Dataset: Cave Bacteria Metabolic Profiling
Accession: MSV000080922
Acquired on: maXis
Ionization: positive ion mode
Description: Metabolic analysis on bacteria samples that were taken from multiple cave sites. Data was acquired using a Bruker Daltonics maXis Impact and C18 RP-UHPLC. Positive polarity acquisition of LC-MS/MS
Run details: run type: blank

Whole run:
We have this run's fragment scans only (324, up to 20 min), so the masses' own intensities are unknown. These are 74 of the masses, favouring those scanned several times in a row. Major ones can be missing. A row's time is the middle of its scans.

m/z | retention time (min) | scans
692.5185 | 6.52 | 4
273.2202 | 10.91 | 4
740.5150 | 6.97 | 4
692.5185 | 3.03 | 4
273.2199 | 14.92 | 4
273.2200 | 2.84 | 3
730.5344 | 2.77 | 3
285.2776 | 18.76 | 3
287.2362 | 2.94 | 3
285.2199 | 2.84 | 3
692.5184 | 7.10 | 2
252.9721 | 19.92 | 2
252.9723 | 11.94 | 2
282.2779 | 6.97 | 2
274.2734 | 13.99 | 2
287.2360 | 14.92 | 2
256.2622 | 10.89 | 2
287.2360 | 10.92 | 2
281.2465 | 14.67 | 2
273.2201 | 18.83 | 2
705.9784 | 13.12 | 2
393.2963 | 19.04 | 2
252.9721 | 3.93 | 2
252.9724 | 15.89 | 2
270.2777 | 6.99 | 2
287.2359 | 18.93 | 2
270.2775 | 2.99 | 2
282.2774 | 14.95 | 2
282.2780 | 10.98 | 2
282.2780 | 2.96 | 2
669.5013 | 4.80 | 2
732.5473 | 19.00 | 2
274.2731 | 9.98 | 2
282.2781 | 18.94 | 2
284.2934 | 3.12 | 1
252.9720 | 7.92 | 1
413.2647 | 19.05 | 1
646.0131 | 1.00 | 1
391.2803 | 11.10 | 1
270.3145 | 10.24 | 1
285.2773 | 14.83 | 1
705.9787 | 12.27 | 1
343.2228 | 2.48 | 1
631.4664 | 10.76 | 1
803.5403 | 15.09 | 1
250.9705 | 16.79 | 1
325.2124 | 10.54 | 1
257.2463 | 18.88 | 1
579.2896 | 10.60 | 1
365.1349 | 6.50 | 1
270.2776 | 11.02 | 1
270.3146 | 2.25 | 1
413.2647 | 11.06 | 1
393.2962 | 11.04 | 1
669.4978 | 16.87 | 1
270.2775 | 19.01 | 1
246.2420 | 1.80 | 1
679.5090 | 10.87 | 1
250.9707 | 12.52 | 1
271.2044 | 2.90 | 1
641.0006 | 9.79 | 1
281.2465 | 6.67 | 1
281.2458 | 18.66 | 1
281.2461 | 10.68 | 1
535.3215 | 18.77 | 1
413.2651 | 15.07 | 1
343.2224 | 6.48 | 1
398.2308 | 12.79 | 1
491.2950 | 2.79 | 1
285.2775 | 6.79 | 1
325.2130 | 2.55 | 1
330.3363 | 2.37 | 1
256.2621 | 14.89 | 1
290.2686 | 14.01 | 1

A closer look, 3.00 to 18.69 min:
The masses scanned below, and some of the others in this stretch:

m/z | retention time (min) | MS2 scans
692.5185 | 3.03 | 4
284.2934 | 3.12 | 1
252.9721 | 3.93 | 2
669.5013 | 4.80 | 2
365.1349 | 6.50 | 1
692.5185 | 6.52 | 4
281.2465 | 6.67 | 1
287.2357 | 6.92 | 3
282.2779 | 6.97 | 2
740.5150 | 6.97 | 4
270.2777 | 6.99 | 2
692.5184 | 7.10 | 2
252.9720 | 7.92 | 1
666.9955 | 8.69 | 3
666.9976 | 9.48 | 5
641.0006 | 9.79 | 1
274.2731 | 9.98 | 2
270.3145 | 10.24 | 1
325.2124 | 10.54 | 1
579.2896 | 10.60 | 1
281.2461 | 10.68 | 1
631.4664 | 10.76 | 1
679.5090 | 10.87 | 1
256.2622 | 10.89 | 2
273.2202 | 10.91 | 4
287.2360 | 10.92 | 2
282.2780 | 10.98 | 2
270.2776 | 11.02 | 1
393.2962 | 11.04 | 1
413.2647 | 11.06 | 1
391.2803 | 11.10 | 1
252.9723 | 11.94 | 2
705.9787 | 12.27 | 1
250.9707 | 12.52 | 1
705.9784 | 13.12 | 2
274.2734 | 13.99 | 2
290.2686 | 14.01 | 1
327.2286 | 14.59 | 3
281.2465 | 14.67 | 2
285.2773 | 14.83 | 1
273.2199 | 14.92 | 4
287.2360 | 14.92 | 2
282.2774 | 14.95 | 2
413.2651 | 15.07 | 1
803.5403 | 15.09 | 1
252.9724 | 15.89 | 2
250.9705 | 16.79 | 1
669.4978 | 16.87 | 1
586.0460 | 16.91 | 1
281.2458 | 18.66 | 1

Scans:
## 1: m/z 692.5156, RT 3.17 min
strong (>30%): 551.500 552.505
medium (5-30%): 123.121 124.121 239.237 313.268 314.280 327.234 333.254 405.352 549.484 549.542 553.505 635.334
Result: Tentative composition C37H75NO8P+. Class: Glycerophospholipids.
Annotated peaks: 551.500 = C35H67O4+ | 405.352 = C23H50O3P+ | 333.254 = C18H38O3P+ | 327.234 = C22H31O2+ | 239.237 = C16H31O+

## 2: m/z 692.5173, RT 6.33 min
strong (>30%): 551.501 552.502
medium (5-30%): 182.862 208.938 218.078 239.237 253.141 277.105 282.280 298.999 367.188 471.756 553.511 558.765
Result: Tentative composition C37H75NO8P+.
Annotated peaks: 551.501 = C35H67O4+ | 282.280 = C18H36NO+ | 253.141 = C14H21O4+ | 239.237 = C16H31O+ | 218.078 = C5H17NO6P+

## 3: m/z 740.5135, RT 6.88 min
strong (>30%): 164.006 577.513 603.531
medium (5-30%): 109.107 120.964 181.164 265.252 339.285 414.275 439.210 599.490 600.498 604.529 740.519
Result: Tentative composition C39H76NNaO8P+. This ion alone may not settle the call.

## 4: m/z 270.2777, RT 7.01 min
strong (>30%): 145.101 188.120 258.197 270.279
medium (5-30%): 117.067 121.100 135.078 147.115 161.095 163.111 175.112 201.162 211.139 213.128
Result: No confident formula. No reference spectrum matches.

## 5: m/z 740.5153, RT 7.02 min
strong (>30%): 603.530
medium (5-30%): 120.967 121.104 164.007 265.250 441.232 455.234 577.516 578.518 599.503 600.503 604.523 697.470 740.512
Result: Tentative composition C39H76NNaO8P+. This ion alone may not settle the call.
Annotated peaks: 740.512 = C39H76NNaO8P+ precursor | 697.470 = C37H71NaO8P+ (loss of C2H5N) | 599.503 = C37H68NaO4+ | 164.007 = C2H8NNaO4P+ | 120.967 = C2H2O4P+

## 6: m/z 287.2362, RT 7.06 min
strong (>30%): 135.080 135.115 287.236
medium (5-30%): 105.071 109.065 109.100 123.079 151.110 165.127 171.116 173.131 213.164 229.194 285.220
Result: Tentative composition C20H31O+.
Annotated peaks: 287.236 = C20H31O+ precursor | 229.194 = C17H25+ (loss of C3H6O) | 213.164 = C16H21+ (loss of C4H10O) | 173.131 = C13H17+ | 171.116 = C13H15+ | 165.127 = C11H17O+ | 151.110 = C10H15O+ | 135.115 = C10H15+ | 135.080 = C9H11O+ | 123.079 = C8H11O+ | 109.100 = C8H13+ | 109.065 = C7H9O+ | 105.071 = C8H9+

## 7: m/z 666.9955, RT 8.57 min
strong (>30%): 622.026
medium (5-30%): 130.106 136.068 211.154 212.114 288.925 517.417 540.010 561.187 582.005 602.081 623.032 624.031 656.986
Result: No confident formula. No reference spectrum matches.

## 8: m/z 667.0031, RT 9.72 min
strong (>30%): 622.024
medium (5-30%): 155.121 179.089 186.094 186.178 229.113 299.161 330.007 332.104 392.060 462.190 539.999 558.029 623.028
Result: No confident formula. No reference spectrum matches.

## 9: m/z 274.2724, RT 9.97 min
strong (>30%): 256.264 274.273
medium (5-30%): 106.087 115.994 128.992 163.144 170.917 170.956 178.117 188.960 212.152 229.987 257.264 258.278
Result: Tentative composition C16H36NO2+. A better scan would help confirm this.

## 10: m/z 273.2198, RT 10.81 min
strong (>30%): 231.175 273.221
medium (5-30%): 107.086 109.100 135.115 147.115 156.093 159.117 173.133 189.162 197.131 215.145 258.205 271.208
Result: Tentative composition C19H29O+.
Annotated peaks: 273.221 = C19H29O+ precursor | 231.175 = C16H23O+ (loss of C3H6) | 215.145 = C15H19O+ (loss of C4H10) | 189.162 = C14H21+ (loss of C5H8O) | 173.133 = C13H17+ | 159.117 = C12H15+ | 147.115 = C11H15+ | 135.115 = C10H15+ | 109.100 = C8H13+ | 107.086 = C8H11+

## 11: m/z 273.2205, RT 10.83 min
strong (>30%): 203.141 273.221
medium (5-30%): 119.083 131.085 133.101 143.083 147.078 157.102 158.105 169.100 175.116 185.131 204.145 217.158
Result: Tentative composition C19H29O+.

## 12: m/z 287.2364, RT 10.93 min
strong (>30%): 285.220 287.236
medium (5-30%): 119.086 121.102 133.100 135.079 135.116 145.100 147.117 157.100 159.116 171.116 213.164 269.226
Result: Ion formula C20H31O+; adduct and structure open.
Annotated peaks: 287.236 = C20H31O+ precursor | 269.226 = C20H29+ (loss of H2O) | 213.164 = C16H21+ (loss of C4H10O) | 171.116 = C13H15+ | 159.116 = C12H15+ | 157.100 = C12H13+ | 147.117 = C11H15+ | 145.100 = C11H13+ | 135.116 = C10H15+ | 135.079 = C9H11O+ | 133.100 = C10H13+ | 121.102 = C9H13+ | 119.086 = C9H11+

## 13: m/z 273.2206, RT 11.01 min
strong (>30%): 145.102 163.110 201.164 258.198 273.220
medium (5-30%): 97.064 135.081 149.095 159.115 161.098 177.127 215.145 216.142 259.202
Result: Tentative composition C19H29O+.
Annotated peaks: 273.220 = C19H29O+ precursor | 215.145 = C15H19O+ (loss of C4H10) | 201.164 = C15H21+ (loss of C4H8O) | 177.127 = C12H17O+ (loss of C7H12) | 163.110 = C11H15O+ | 159.115 = C12H15+ | 149.095 = C10H13O+ | 145.102 = C11H13+ | 135.081 = C9H11O+ | 97.064 = C6H9O+
Possible structures for C19H28O [M+H]+ (probability): 5a-Androst-3-en-17-one, CC12CCC3C(CCC4C=CCCC43C)C1CCC2=O: 24% | none of these: 76%

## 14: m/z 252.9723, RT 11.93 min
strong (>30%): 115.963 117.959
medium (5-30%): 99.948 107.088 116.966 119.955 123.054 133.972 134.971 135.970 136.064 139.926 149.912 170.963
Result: Reads as inorganic or metal-containing ion. A better scan would help confirm this.

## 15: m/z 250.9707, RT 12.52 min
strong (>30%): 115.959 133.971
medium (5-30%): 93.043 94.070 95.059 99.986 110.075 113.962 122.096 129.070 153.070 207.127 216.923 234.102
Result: Candidate ion formulas, none certain: C7H8ClN2O2S2+, score 0.32. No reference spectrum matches.

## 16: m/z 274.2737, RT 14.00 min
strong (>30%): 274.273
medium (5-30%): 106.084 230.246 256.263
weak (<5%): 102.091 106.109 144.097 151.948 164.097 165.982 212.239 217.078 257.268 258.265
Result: Tentative composition C16H36NO2+.
Annotated peaks: 274.273 = C16H36NO2+ precursor | 256.263 = C16H34NO+ (loss of H2O) | 230.246 = C14H32NO+ (loss of C2H4O) | 212.239 = C14H30N+ (loss of C2H6O2) | 102.091 = C5H12NO+
Possible structures (probability): Palmitic acid, CCCCCCCCCCCCCCCC(=O)O as [M+NH4]+: 18% | Lauryldiethanolamine, CCCCCCCCCCCCN(CCO)CCO as [M+H]+: 5% | none of these: 77%

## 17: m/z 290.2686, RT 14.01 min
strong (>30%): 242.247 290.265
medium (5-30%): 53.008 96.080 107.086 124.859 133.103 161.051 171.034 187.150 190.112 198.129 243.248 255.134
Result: Tentative composition C16H36NO3+.
Annotated peaks: 242.247 = C15H32NO+ (loss of CH4O2) | 133.103 = C10H13+ | 107.086 = C8H11+ | 96.080 = C6H10N+

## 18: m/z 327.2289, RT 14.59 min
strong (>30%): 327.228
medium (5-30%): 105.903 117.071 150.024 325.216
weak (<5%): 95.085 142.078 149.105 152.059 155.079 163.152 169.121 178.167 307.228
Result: Tentative composition C20H32NaO2+. This ion alone may not settle the call.

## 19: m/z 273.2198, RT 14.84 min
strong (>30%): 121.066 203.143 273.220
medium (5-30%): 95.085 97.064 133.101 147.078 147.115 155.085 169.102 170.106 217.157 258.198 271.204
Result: Tentative composition C19H29O+. A better scan would help confirm this.

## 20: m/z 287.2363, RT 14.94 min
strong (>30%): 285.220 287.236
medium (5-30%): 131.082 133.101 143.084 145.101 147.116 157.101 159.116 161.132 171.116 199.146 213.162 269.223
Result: Ion formula C20H31O+; adduct and structure open.
Annotated peaks: 287.236 = C20H31O+ precursor | 213.162 = C16H21+ (loss of C4H10O) | 171.116 = C13H15+ | 161.132 = C12H17+ | 159.116 = C12H15+ | 157.101 = C12H13+ | 147.116 = C11H15+ | 145.101 = C11H13+ | 143.084 = C11H11+ | 133.101 = C10H13+

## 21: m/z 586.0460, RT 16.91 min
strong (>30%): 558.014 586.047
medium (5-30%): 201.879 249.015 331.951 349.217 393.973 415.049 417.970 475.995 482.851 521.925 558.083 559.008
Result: Precursor loses C2H4 to 558.014. No confident formula. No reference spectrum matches.

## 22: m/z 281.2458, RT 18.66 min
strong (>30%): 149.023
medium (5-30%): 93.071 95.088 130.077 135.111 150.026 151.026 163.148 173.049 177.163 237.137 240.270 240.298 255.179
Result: By mass alone: 93.071 C7H9+. No confident formula. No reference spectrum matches.

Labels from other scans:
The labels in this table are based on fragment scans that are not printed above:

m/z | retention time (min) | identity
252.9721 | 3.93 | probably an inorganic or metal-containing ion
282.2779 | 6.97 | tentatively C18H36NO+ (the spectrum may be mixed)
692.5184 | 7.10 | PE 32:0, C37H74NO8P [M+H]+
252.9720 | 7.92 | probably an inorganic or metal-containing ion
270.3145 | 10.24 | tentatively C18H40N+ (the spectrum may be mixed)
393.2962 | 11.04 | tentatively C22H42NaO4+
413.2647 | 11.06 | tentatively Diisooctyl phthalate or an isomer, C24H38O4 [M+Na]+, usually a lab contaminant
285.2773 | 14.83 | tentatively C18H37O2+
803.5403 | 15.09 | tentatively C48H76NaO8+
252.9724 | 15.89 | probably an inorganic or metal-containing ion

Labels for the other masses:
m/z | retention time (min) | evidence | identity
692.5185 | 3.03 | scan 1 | tentatively C37H75NO8P+
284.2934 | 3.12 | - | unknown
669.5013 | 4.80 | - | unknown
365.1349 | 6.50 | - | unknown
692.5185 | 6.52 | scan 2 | tentatively C37H75NO8P+
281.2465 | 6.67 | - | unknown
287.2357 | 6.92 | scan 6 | tentatively C20H31O+
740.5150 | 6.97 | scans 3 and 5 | tentatively C39H76NNaO8P+
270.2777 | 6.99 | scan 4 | unknown
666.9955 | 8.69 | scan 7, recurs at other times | unknown (perhaps background, or a peak's tail)
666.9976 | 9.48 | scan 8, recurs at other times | unknown (perhaps background, or a peak's tail)
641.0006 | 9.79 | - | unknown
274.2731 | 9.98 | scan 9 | tentatively C16H36NO2+
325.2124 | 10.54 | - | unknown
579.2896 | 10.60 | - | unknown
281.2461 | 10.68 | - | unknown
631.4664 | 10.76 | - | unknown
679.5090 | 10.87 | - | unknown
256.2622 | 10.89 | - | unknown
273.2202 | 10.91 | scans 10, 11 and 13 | tentatively C19H29O+
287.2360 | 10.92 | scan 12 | C20H31O+
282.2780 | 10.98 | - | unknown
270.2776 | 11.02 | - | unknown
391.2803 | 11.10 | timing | probably [M+H]+ of the molecule that gives 413.2647 (tentatively Diisooctyl phthalate or an isomer), usually a lab contaminant
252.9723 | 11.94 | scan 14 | probably an inorganic or metal-containing ion
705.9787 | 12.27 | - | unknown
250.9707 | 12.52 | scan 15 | unknown
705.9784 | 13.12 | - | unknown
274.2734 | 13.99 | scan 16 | tentatively C16H36NO2+
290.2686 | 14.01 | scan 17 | tentatively C16H36NO3+
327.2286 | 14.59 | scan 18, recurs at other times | tentatively C20H32NaO2+ (perhaps background, or a peak's tail)
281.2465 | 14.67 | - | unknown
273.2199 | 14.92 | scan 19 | tentatively C19H29O+
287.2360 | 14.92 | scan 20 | C20H31O+
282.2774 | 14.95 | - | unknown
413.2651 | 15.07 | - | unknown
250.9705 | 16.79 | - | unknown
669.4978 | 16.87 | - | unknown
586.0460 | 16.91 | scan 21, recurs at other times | unknown (perhaps background, or a peak's tail)
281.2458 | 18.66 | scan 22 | unknown

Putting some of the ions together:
- At 11.06 min, 2 masses probably come from one molecule, tentatively Diisooctyl phthalate or an isomer (C24H38O4), usually a lab contaminant: 413.2647 [M+Na]+ and 391.2803 [M+H]+.